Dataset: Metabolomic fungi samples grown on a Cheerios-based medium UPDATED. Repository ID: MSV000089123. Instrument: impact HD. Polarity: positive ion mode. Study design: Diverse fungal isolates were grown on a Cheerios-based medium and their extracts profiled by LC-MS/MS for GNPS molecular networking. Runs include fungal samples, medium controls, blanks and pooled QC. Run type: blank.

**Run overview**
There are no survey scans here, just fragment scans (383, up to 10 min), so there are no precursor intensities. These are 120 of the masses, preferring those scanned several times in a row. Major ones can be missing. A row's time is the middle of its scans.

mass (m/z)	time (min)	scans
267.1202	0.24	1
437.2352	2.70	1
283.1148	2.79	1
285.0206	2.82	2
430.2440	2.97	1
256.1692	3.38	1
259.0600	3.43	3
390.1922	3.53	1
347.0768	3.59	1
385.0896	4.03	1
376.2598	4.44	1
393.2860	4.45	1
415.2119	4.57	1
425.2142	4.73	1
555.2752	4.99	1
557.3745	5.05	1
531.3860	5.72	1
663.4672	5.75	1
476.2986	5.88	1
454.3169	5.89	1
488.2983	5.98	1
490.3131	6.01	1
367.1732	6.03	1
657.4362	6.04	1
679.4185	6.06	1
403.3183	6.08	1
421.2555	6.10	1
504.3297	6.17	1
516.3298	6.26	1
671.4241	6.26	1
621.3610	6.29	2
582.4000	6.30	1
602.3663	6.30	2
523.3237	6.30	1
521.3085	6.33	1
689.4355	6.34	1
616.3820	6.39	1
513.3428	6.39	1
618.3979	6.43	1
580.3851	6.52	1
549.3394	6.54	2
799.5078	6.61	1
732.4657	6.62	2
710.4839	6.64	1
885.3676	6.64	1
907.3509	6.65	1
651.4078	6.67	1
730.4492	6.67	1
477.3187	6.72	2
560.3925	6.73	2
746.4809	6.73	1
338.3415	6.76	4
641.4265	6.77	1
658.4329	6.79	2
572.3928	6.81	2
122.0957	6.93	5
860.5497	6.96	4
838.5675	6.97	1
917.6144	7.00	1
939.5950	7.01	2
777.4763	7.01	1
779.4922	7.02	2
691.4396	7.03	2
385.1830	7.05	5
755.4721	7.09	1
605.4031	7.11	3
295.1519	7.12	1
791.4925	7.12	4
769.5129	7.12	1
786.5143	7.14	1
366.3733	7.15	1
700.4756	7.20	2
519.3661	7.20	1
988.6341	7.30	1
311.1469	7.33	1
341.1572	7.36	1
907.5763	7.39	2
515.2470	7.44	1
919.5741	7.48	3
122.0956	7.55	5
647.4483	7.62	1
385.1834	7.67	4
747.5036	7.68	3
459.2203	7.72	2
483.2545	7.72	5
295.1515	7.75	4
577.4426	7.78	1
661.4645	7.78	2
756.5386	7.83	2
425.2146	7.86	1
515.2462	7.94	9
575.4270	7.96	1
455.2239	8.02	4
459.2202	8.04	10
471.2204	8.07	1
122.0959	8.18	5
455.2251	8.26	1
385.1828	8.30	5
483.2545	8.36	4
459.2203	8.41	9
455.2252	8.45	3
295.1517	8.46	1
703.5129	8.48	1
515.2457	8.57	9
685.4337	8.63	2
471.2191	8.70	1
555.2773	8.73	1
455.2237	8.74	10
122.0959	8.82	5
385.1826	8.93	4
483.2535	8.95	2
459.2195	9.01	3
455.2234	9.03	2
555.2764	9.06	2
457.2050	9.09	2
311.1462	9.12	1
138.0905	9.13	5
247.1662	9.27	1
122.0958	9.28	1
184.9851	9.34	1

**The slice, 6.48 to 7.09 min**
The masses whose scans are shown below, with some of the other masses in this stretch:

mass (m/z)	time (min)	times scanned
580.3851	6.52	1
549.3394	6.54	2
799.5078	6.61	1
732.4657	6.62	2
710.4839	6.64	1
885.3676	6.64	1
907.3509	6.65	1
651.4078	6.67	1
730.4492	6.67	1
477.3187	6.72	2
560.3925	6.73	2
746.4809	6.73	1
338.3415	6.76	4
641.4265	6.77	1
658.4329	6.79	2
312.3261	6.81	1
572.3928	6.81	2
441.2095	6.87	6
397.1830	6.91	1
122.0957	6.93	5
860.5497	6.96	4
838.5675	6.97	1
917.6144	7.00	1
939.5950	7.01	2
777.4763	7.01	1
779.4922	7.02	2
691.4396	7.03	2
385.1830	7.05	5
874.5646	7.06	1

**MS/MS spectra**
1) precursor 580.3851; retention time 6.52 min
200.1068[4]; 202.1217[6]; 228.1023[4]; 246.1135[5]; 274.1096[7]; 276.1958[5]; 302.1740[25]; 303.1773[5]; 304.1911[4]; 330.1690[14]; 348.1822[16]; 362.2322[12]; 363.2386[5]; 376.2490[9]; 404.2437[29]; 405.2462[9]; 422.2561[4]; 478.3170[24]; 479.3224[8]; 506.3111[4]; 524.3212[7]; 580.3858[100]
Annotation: Losses from the precursor: C4H8 to 524.3212. Tentative formulas, best first: C32H54NO8+, score 0.56. If C32H54NO8+: fragment formulas: 524.3212 C28H46NO8+, 506.3111 C28H44NO7+, 478.3170 C27H44NO6+, 422.2561 C23H36NO6+, 404.2437 C23H34NO5+, 376.2490 C22H34NO4+, 362.2322 C21H32NO4+, 348.1822 C19H26NO5+, 304.1911 C18H26NO3+, 302.1740 C18H24NO3+, 276.1958 C17H26NO2+, 246.1135 C14H16NO3+, 228.1023 C14H14NO2+, 202.1217 C13H16NO+, 200.1068 C13H14NO+.

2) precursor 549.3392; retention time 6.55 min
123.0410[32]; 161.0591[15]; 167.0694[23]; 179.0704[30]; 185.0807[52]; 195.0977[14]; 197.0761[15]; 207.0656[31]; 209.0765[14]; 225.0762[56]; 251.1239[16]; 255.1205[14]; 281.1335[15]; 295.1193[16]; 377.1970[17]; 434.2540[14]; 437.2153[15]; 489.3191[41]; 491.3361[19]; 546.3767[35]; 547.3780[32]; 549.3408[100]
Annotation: Losses from the precursor: C2H4O2 to 489.3191.

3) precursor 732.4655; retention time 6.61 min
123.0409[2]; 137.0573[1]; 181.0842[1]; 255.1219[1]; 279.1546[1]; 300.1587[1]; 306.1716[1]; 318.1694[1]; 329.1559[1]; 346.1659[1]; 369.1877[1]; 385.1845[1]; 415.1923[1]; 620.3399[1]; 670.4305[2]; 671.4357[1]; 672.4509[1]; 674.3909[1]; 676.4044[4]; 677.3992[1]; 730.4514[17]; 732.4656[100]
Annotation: Losses from the precursor: C4H8 to 676.4044. Tentative formulas, best first: C39H67NNaO10+, score 0.10.

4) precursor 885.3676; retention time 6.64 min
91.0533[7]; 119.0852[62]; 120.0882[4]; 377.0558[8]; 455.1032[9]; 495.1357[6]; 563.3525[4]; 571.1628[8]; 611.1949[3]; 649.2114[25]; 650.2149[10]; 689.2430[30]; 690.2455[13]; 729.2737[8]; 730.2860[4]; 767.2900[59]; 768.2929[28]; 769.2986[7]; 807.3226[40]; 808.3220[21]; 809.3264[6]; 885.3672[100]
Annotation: Tentatively CC(C)(c1ccccc1)c1ccc(OP2(=O)OCC3(CO2)COP(=O)(Oc2ccc(C(C)(C)c4ccccc4)cc2C(C)(C)c2ccccc2)OC3)c(C(C)(C)c2ccccc2)c1 (C53H58O8P2, [M+H]+). Confidence 0.55.
Fragment ions: 91.0533 = C7H7+; 119.0852 = C9H11+; 729.2737 = C41H47O8P2+ (C12H12 lost); 807.3226 = C47H53O8P2+ (C6H6 lost); 808.3220 = C47H54O8P2+•; 885.3672 = precursor
Structure candidates for C53H58O8P2 [M+H]+, most likely first: 0.55 CC(C)(c1ccccc1)c1ccc(OP2(=O)OCC3(CO2)COP(=O)(Oc2ccc(C(C)(C)c4ccccc4)cc2C(C)(C)c2ccccc2)OC3)c(C(C)(C)c2ccccc2)c1; 0.45 not listed

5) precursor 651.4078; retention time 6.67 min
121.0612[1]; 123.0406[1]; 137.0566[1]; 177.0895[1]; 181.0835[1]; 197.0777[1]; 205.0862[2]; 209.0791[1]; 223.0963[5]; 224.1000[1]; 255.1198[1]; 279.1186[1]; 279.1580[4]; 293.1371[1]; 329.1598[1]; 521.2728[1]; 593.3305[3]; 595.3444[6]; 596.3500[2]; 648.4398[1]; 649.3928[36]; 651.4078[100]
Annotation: Losses from the precursor: C4H8 to 595.3444. Tentative formulas, best first: C34H60NaO10+, score 0.13.

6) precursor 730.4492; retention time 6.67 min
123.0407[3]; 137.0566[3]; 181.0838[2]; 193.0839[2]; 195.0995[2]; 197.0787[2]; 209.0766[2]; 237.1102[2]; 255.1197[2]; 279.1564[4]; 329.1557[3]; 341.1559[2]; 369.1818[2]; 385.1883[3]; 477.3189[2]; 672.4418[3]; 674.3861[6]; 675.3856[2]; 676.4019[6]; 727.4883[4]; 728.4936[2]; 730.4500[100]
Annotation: Losses from the precursor: C4H8 to 674.3861. Tentative formulas, best first: C39H65NNaO10+, score 0.09.

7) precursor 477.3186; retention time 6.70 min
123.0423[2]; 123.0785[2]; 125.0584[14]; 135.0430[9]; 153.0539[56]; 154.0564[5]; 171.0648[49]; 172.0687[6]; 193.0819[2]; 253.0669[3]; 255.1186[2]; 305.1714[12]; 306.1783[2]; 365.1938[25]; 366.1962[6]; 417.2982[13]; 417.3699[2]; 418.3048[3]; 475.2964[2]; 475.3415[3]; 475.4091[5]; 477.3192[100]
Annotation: Ion C26H46NaO6+, likely [M+Na]+ of C26H46O6; structure open. Confidence 0.90.
Fragment ions: 125.0584 = C7H9O2+; 135.0430 = C8H7O2+; 153.0539 = C8H9O3+; 171.0648 = C8H11O4+; 253.0669 = C10H14NaO6+; 305.1714 = C16H26NaO4+ (C10H20O2 lost); 365.1938 = C18H30NaO6+ (C8H16 lost); 477.3192 = precursor
Structure candidates for C26H46O6 [M+Na]+, most likely first: 0.06 CCCCC(CC)COC(=O)C1CCC(OC(C)=O)CC1C(=O)OCC(CC)CCCC (in silico); 0.04 CCCCC(CC)COC(=O)C1CC(OC(C)=O)CC(C(=O)OCC(CC)CCCC)C1 (in silico); 0.90 not listed

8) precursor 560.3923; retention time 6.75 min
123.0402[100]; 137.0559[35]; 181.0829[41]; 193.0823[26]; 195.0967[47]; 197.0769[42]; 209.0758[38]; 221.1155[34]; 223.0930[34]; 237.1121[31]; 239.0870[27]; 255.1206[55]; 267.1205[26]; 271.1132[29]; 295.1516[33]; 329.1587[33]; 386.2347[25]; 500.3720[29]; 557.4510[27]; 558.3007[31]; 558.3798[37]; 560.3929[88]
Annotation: Tentative composition C31H55NNaO6+. A better scan would help confirm this. Confidence 0.72.
Fragment ions: 223.0930 = C10H16NaO4+; 239.0870 = C10H16NaO5+; 560.3929 = precursor

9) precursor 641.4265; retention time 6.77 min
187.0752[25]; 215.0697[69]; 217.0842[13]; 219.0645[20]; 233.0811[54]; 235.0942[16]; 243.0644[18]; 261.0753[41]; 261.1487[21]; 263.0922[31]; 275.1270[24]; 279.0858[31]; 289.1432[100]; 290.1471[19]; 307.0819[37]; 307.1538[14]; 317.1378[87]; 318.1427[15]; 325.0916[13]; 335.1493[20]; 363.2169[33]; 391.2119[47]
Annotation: Tentative composition C35H61O10+. Another ion of the same compound would help confirm this. Confidence 0.56.
Fragment ions: 187.0752 = C12H11O2+; 215.0697 = C13H11O3+; 217.0842 = C13H13O3+; 219.0645 = C12H11O4+; 233.0811 = C13H13O4+; 235.0942 = C13H15O4+; 243.0644 = C14H11O4+; 261.0753 = C14H13O5+; 261.1487 = C16H21O3+; 263.0922 = C14H15O5+; 275.1270 = C16H19O4+; 279.0858 = C14H15O6+; 289.1432 = C17H21O4+; 307.0819 = C15H15O7+; 307.1538 = C17H23O5+; 317.1378 = C18H21O5+; 325.0916 = C15H17O8+; 335.1493 = C18H23O6+; 363.2169 = C21H31O5+

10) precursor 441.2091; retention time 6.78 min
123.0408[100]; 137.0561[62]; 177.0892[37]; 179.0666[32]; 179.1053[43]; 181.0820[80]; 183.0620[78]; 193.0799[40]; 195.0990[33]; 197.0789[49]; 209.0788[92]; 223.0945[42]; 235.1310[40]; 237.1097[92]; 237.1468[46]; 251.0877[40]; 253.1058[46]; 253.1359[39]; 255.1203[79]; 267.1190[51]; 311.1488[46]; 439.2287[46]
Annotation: Ion C20H34NaO9+, likely [M+Na]+ of C20H34O9; structure open. A better scan would help confirm this. Confidence 0.75.
Fragment ions: 177.0892 = C9H14NaO2+; 179.1053 = C11H15O2+; 183.0620 = C7H12NaO4+; 251.0877 = C11H16NaO5+ (C9H18O4 lost); 311.1488 = C16H23O6+

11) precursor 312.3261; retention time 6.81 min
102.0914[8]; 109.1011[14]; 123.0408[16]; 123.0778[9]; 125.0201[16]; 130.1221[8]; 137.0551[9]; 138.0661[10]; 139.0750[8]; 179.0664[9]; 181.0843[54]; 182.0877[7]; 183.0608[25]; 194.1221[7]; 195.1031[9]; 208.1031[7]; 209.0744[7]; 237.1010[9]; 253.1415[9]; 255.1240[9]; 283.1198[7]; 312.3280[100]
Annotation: Tentative composition C20H42NO+. This spectrum alone may not be enough to confirm it.

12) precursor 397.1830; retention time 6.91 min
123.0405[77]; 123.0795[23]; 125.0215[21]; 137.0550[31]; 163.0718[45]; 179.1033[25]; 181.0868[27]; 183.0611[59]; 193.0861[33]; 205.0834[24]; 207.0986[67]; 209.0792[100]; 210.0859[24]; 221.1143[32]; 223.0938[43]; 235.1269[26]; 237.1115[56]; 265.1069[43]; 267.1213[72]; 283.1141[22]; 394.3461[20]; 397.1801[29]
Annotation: Ion C18H30NaO8+, likely [M+Na]+ of C18H30O8; structure open. A better scan would help confirm this. Confidence 0.84.
Fragment ions: 123.0795 = C8H11O+; 125.0215 = C4H6NaO3+; 163.0718 = C8H12NaO2+; 179.1033 = C9H16NaO2+; 183.0611 = C7H12NaO4+; 205.0834 = C10H14NaO3+ (C8H16O5 lost); 207.0986 = C10H16NaO3+ (C8H14O5 lost); 221.1143 = C11H18NaO3+ (C7H12O5 lost); 223.0938 = C10H16NaO4+ (C8H14O4 lost); 283.1141 = C12H20NaO6+ (C6H10O2 lost); 397.1801 = precursor

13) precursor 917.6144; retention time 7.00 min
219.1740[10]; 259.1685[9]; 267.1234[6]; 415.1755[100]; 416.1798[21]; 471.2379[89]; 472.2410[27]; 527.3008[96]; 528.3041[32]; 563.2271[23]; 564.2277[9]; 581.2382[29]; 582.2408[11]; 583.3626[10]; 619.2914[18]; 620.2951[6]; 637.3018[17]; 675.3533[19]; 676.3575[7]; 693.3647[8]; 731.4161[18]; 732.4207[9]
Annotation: Tentatively CC(C)(C)c1cc(CCC(=O)OCC(CO)(COC(=O)CCc2cc(C(C)(C)C)c(O)c(C(C)(C)C)c2)COC(=O)CCc2cc(C(C)(C)C)c(O)c(C(C)(C)C)c2)cc(C(C)(C)C)c1O (C56H84O10, [M+H]+). A better scan would help confirm this. Confidence 0.68.
Fragment ions: 219.1740 = C15H23O+; 259.1685 = C17H23O2+; 415.1755 = C23H27O7+; 471.2379 = C27H35O7+; 527.3008 = C31H43O7+; 563.2271 = C32H35O9+; 581.2382 = C32H37O10+; 583.3626 = C35H51O7+; 619.2914 = C36H43O9+; 637.3018 = C36H45O10+; 675.3533 = C40H51O9+; 693.3647 = C40H53O10+; 731.4161 = C44H59O9+ (C12H26O lost)
Structure candidates for C56H84O10 [M+H]+, most likely first: 0.68 CC(C)(C)c1cc(CCC(=O)OCC(CO)(COC(=O)CCc2cc(C(C)(C)C)c(O)c(C(C)(C)C)c2)COC(=O)CCc2cc(C(C)(C)C)c(O)c(C(C)(C)C)c2)cc(C(C)(C)C)c1O; 0.32 not listed

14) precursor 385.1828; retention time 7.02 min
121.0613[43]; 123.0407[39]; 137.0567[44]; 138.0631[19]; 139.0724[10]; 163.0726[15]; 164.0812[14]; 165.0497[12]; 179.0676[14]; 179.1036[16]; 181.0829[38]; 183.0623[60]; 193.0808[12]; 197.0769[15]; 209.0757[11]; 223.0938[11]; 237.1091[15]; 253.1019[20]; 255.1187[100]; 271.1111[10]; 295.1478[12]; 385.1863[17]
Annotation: Tentative composition C17H30NaO8+. Confidence 0.60.
Fragment ions: 121.0613 = C6H10NaO+; 139.0724 = C6H12NaO2+; 163.0726 = C8H12NaO2+; 179.1036 = C9H16NaO2+; 183.0623 = C7H12NaO4+; 223.0938 = C10H16NaO4+ (C7H14O4 lost); 385.1863 = precursor

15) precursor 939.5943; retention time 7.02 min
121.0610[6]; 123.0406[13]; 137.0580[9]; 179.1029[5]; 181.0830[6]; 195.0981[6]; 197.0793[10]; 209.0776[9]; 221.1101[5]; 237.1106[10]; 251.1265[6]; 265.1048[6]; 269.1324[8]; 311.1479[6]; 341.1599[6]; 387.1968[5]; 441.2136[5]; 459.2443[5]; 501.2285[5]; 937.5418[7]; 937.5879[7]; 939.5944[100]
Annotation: Comes out with scan 13, and together they fit one molecule, C56H84O10, as [M+H]+ there and [M+Na]+ here. Tentatively CC(C)(C)c1cc(CCC(=O)OCC(CO)(COC(=O)CCc2cc(C(C)(C)C)c(O)c(C(C)(C)C)c2)COC(=O)CCc2cc(C(C)(C)C)c(O)c(C(C)(C)C)c2)cc(C(C)(C)C)c1O (C56H84O10, [M+Na]+). Another ion of the same compound would help confirm this. Confidence 0.64.
Fragment ions: 121.0610 = C6H10NaO+; 179.1029 = C9H16NaO2+; 269.1324 = C21H17+; 341.1599 = C17H25O7+; 441.2136 = C22H33O9+; 501.2285 = C31H33O6+

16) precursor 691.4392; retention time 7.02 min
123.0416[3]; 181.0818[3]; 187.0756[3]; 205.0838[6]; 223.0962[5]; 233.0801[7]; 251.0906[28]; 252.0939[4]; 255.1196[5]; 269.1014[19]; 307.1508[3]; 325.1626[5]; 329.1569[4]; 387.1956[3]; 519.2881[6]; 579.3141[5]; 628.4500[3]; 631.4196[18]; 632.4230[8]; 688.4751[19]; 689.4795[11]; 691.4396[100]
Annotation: Ion C37H64NaO10+, likely [M+Na]+ of C37H64O10; structure open. Confidence 0.76.
Fragment ions: 187.0756 = C12H11O2+; 205.0838 = C10H14NaO3+; 223.0962 = C12H15O4+; 233.0801 = C13H13O4+; 251.0906 = C13H15O5+; 269.1014 = C13H17O6+; 307.1508 = C15H24NaO5+; 387.1956 = C17H32NaO8+; 519.2881 = C27H44NaO8+ (C10H20O2 lost); 579.3141 = C29H48NaO10+ (C8H16 lost); 691.4396 = precursor

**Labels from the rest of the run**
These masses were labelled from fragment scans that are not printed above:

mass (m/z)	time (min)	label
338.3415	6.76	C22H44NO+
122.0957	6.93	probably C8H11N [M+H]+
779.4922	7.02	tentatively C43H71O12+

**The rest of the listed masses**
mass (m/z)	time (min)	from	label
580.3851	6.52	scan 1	not assigned
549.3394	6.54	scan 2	not assigned
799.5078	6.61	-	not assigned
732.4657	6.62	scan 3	not assigned
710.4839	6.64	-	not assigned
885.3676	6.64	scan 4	tentatively CC(C)(c1ccccc1)c1ccc(OP2(=O)OCC3(CO2)COP(=O)(Oc2ccc(C(C)(C)c4ccccc4)cc2C(C)(C)c2ccccc2)OC3)c(C(C)(C)c2ccccc2)c1, C53H58O8P2 [M+H]+, usually a lab contaminant
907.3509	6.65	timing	probably [M+Na]+ of the molecule that gives 885.3676 (C53H58O8P2), usually a lab contaminant
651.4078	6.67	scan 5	not assigned
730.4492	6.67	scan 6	not assigned
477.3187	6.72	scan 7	probably C26H46O6 [M+Na]+
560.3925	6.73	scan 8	tentatively C31H55NNaO6+
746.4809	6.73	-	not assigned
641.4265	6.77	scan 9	tentatively C35H61O10+
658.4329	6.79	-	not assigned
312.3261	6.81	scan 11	tentatively C20H42NO+
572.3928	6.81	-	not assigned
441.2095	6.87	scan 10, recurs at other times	probably C20H34O9 [M+Na]+ (perhaps background, or a peak's tail)
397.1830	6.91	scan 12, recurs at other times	probably C18H30O8 [M+Na]+ (perhaps background, or a peak's tail)
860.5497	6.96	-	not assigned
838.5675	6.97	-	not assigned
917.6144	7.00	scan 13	tentatively CC(C)(C)c1cc(CCC(=O)OCC(CO)(COC(=O)CCc2cc(C(C)(C)C)c(O)c(C(C)(C)C)c2)COC(=O)CCc2cc(C(C)(C)C)c(O)c(C(C)(C)C)c2)cc(C(C)(C)C)c1O, C56H84O10 [M+H]+, usually a lab contaminant
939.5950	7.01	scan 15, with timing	probably [M+Na]+ of the molecule that gives 917.6144 (C56H84O10), usually a lab contaminant
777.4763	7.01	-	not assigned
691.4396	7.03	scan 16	probably C37H64O10 [M+Na]+
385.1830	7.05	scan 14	tentatively C17H30NaO8+
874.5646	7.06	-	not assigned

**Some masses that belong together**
- At 6.64 min, 2 masses probably come from one molecule, tentatively CC(C)(c1ccccc1)c1ccc(OP2(=O)OCC3(CO2)COP(=O)(Oc2ccc(C(C)(C)c4ccccc4)cc2C(C)(C)c2ccccc2)OC3)c(C(C)(C)c2ccccc2)c1 (C53H58O8P2), usually a lab contaminant: 885.3676 [M+H]+ and 907.3509 [M+Na]+.
- At 7.00 min, 2 masses probably come from one molecule, tentatively CC(C)(C)c1cc(CCC(=O)OCC(CO)(COC(=O)CCc2cc(C(C)(C)C)c(O)c(C(C)(C)C)c2)COC(=O)CCc2cc(C(C)(C)C)c(O)c(C(C)(C)C)c2)cc(C(C)(C)C)c1O (C56H84O10), usually a lab contaminant: 917.6144 [M+H]+ and 939.5950 [M+Na]+.